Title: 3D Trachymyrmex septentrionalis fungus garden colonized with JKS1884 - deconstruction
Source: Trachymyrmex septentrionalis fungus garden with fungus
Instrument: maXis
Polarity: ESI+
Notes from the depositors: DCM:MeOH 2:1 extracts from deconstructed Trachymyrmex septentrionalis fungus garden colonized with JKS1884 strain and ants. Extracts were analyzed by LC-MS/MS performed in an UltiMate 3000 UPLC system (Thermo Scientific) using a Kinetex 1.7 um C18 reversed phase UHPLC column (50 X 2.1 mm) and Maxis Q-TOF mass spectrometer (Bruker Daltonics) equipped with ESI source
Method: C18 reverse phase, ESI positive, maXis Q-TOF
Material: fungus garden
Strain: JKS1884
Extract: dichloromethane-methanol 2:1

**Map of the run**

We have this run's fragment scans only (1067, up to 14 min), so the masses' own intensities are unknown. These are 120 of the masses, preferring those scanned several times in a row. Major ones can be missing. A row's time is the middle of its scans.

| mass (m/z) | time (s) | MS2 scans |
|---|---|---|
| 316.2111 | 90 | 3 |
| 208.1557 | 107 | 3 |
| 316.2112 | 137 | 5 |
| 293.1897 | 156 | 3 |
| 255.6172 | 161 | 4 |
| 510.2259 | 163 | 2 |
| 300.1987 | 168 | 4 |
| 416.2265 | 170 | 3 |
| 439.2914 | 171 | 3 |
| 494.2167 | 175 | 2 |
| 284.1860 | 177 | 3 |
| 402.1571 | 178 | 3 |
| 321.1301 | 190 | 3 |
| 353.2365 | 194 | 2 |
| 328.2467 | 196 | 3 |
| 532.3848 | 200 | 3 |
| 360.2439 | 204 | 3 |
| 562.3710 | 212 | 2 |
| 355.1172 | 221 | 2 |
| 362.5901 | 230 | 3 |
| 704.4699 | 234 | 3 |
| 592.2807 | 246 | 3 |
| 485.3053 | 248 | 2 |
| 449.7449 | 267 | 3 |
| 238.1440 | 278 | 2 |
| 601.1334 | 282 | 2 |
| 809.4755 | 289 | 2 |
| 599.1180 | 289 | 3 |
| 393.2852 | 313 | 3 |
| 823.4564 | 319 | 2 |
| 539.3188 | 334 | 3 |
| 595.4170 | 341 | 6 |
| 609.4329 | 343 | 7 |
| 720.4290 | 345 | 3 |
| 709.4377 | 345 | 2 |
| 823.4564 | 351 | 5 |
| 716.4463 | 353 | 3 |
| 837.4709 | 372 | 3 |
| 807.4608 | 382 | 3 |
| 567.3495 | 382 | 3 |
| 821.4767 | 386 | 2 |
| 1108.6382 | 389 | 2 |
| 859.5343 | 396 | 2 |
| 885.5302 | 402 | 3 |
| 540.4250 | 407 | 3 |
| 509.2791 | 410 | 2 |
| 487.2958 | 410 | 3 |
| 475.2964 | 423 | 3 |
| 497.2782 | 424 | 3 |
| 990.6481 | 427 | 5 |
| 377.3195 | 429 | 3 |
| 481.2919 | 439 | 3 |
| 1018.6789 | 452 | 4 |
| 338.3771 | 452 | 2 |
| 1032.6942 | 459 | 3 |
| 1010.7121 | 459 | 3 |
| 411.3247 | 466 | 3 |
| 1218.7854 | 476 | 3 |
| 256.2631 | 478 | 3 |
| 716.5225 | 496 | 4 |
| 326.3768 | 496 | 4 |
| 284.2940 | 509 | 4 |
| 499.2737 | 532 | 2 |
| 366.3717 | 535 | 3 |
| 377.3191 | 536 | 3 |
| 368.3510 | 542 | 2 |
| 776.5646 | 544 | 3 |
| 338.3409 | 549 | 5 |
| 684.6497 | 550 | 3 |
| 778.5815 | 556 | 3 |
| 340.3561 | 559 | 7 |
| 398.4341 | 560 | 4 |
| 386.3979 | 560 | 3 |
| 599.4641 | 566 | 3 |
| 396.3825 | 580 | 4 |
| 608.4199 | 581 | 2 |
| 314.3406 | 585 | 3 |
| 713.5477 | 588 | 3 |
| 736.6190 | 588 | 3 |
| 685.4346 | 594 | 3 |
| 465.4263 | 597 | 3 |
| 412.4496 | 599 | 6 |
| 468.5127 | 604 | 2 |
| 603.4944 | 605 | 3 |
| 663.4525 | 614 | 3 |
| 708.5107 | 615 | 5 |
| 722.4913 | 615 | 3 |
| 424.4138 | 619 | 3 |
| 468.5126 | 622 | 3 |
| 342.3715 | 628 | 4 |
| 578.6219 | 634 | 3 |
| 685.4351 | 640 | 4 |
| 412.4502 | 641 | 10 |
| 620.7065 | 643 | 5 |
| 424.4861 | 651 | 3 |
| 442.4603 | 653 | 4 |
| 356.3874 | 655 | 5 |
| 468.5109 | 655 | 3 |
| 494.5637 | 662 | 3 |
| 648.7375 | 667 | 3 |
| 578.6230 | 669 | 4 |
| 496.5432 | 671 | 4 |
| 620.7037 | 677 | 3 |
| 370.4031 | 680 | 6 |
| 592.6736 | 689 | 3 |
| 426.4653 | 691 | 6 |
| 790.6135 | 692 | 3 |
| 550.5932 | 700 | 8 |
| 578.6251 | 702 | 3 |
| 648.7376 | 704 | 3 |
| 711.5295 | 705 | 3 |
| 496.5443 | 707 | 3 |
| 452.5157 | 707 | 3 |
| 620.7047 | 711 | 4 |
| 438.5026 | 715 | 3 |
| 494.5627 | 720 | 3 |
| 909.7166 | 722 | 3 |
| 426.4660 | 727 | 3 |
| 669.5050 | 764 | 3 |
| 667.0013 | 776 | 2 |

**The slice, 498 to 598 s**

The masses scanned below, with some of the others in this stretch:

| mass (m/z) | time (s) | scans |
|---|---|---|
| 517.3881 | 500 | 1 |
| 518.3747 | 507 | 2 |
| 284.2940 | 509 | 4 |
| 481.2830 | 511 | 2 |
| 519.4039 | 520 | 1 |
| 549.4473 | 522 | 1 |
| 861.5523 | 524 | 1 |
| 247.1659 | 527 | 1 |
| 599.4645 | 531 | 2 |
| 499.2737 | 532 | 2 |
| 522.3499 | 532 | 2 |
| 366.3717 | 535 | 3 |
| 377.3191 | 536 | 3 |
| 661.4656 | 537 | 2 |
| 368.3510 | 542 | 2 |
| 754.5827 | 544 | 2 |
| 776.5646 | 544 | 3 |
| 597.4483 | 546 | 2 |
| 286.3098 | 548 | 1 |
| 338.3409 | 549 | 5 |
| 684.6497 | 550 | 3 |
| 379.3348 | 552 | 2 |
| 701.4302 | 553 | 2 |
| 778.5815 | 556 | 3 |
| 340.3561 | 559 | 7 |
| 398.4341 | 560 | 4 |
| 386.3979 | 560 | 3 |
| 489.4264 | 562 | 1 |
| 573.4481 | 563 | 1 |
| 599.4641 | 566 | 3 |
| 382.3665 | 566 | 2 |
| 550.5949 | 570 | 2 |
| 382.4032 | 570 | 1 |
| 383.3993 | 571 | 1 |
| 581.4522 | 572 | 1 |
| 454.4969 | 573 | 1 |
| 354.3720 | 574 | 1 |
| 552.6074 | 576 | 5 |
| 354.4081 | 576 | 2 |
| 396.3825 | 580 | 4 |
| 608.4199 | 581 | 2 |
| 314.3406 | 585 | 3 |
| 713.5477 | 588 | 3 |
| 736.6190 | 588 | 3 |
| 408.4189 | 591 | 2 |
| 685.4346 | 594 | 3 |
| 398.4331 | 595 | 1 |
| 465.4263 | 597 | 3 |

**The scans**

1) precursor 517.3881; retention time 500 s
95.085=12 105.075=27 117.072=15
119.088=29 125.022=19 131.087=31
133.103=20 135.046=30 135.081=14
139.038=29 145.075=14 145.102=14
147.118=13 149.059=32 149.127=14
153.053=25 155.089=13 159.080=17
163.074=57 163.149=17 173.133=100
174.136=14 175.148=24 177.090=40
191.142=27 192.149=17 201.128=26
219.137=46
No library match. Formula: undetermined. By mass alone: 173.133 C13H17+, 163.149 C12H19+, 147.118 C11H15+, 145.102 C11H13+, 135.081 C9H11O+, 131.087 C10H11+, 95.085 C7H11+.

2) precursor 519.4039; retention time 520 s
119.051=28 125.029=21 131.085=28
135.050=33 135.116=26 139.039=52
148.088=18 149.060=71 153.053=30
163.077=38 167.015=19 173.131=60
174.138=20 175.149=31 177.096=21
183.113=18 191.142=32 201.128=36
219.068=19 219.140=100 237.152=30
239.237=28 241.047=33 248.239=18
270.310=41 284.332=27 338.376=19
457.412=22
Best ion formula, uncertain: C32H55O5+. Much of the strong signal is not assigned to this ion.

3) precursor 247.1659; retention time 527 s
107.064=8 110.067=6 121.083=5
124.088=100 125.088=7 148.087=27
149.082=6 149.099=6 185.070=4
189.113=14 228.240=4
Best ion formula, uncertain: C12H19N6+.
Peaks: 124.088 = C6H10N3+; 148.087 = C8H10N3+; 149.082 = C7H9N4+; 189.113 = C10H13N4+

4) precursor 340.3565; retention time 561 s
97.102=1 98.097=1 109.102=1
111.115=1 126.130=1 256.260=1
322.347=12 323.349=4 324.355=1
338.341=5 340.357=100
Ion formula C22H46NO+; adduct and structure open.
Peaks: 97.102 = C7H13+; 98.097 = C6H12N+; 109.102 = C8H13+; 322.347 = C22H44N+; 340.357 = precursor

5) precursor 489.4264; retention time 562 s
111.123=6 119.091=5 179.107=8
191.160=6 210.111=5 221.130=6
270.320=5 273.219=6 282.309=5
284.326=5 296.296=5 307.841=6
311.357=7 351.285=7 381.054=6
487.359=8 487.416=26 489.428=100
Best ion formula, uncertain: C30H58NaO3+. Another ion of the same compound would help confirm this.

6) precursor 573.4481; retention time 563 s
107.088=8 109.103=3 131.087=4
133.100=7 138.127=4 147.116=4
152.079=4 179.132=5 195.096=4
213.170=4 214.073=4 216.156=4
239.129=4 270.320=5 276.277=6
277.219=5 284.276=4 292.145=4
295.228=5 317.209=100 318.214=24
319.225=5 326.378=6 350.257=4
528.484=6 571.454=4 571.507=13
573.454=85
Best ion formula, uncertain: C36H61O5+. A better scan would help confirm this.

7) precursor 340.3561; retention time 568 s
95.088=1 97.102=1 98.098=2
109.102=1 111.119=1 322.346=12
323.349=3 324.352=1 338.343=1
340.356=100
Likely formula C22H45NO ([M+H]+, ion C22H46NO+).
Structure candidates for C22H45NO [M+H]+, most likely first: 0.28 2-[[(Z)-icos-11-enyl]amino]ethanol, CCCCCCCCC=CCCCCCCCCCCNCCO; 0.06 3-(nonadec-1-enylamino)propan-1-ol, CCCCCCCCCCCCCCCCCC=CNCCCO; 0.03 CCCCCCCCCCCCCCCCC1CCC(O)C(C)N1 (in silico); 0.63 other
Peaks: 97.102 = C7H13+; 109.102 = C8H13+; 322.346 = C22H44N+; 340.356 = precursor

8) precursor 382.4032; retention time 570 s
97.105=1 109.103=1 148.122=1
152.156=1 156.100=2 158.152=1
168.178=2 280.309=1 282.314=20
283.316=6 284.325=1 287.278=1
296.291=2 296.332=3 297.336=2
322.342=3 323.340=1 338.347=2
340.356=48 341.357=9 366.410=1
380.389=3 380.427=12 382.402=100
Best ion formula, uncertain: C25H52NO+. A better scan would help confirm this.
Peaks: 296.332 = C20H42N+; 340.356 = C22H46NO+; 382.402 = precursor

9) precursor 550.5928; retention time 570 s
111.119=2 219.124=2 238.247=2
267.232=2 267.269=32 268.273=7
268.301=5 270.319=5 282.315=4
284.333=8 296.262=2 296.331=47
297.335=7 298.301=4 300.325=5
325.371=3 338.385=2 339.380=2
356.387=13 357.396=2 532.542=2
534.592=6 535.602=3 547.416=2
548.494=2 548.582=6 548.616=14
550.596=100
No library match. Candidate ion formulas, none certain: C37H76NO+, score 0.31.

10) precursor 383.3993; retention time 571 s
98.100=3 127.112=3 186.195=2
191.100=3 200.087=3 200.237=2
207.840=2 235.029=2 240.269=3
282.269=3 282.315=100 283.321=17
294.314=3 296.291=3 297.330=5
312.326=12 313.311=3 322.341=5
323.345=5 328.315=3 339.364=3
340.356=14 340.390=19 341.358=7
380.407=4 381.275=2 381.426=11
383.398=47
Ion formula C24H51N2O+; adduct and structure open. A better scan would help confirm this.
Structure candidates for C24H50N2O [M+H]+, most likely first: 0.12 CCCCCCCCCCCCCCCCCCNCCCCNC(C)=O; 0.88 other
Peaks: 282.315 = C19H40N+; 312.326 = C20H42NO+; 383.398 = precursor

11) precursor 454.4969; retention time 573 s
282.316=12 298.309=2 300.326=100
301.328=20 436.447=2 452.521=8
Best ion formula, uncertain: C30H64NO+.
Peaks: 282.316 = C19H40N+; 300.326 = C19H42NO+

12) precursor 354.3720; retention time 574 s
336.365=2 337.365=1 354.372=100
Best ion formula, uncertain: C23H48NO+.
Structure candidates for C23H47NO [M+H]+, most likely first: 0.20 3-[[(Z)-icos-11-enyl]amino]propan-1-ol, CCCCCCCCC=CCCCCCCCCCCNCCCO; 0.04 CCCCCCCCC=CCCCCCCCCCCNCC(C)O (in silico); 0.76 other
Peaks: 336.365 = C23H46N+; 354.372 = precursor

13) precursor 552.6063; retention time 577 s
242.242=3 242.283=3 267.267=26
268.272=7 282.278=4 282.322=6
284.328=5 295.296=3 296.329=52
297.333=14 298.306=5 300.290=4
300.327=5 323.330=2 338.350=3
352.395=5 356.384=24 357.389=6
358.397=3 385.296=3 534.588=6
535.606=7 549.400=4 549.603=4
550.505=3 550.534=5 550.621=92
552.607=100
Best ion formula, uncertain: C37H78NO+.

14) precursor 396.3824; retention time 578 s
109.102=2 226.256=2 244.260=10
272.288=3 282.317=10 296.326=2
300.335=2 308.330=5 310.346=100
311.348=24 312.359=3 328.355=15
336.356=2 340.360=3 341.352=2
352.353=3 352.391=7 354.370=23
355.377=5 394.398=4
Best ion formula, uncertain: C25H50NO2+. A better scan would help confirm this.
Peaks: 282.317 = C19H40N+; 310.346 = C21H44N+

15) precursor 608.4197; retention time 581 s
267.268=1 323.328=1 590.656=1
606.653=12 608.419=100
Best ion formula, uncertain: C36H60NNaO3P+. Another ion of the same compound would help confirm this.

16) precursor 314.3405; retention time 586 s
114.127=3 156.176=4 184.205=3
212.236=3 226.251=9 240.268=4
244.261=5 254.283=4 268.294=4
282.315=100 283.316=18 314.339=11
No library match. Candidate ion formulas, none certain: C20H44NO+, score 0.51. If right, neutral C20H43NO, [M+H]+. Precursor loses CH4O to 282.315.

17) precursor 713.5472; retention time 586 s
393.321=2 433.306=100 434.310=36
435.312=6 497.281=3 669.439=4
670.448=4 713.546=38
Best ion formula, uncertain: C46H74NaO4+.
Peaks: 433.306 = C28H42NaO2+; 713.546 = precursor

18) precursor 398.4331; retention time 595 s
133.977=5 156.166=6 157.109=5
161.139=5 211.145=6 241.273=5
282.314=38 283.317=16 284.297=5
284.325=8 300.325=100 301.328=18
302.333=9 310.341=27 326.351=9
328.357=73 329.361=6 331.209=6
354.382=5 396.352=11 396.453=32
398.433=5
Best ion formula, uncertain: C26H56NO+. A better scan would help confirm this.
Peaks: 284.297 = C18H38NO+; 300.325 = C19H42NO+; 328.357 = C21H46NO+; 398.433 = precursor

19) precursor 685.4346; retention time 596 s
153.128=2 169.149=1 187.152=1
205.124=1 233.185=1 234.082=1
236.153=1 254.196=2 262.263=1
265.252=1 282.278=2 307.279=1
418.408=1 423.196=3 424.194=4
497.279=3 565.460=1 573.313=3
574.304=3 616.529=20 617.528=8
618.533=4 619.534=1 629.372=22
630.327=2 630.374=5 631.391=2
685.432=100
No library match. Formula: undetermined. Precursor loses C4H8 to 629.372. By mass alone: 153.128 C10H17O+.

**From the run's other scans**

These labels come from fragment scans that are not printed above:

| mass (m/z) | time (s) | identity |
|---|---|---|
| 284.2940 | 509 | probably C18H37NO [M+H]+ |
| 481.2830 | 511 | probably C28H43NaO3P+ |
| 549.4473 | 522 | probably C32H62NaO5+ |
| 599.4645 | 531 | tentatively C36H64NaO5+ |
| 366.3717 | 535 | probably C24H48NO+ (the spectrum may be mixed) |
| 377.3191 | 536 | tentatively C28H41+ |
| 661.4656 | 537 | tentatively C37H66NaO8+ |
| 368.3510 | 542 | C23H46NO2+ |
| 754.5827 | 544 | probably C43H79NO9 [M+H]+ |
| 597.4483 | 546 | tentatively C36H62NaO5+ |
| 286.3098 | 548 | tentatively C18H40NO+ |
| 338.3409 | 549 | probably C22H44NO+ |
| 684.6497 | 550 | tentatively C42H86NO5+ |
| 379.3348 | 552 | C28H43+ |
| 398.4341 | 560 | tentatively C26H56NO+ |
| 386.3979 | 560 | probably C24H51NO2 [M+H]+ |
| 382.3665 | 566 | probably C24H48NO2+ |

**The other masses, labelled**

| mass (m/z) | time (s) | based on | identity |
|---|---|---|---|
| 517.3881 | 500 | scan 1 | no label |
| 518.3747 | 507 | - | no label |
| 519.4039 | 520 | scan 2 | tentatively C32H55O5+ (the spectrum may be mixed) |
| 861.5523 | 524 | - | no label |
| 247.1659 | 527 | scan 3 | tentatively C12H19N6+ |
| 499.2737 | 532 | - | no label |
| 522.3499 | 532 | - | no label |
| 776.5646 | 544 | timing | probably [M+Na]+ of the molecule that gives 754.5827 (C43H79NO9) |
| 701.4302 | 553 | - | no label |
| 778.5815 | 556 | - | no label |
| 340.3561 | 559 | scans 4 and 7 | probably C22H45NO [M+H]+ |
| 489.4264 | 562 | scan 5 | tentatively C30H58NaO3+ |
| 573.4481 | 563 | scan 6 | tentatively C36H61O5+ |
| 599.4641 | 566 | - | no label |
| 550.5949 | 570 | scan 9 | no label |
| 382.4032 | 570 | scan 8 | tentatively C25H52NO+ |
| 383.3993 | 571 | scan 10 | probably C24H51N2O+ |
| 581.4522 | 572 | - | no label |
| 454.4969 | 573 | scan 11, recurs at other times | tentatively C30H64NO+ (perhaps background, or a peak's tail) |
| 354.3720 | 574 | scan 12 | tentatively C23H48NO+ |
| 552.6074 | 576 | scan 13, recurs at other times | tentatively C37H78NO+ (perhaps background, or a peak's tail) |
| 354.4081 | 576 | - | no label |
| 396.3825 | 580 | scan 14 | tentatively C25H50NO2+ |
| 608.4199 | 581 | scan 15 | tentatively C36H60NNaO3P+ |
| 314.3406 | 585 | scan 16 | no label |
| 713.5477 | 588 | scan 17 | tentatively C46H74NaO4+ |
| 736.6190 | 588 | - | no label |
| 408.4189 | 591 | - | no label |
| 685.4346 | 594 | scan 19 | no label |
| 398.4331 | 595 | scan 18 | tentatively C26H56NO+ |
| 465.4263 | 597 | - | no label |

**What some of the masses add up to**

- At 544 s, 2 masses probably come from one molecule, C43H79NO9: 754.5827 [M+H]+ and 776.5646 [M+Na]+.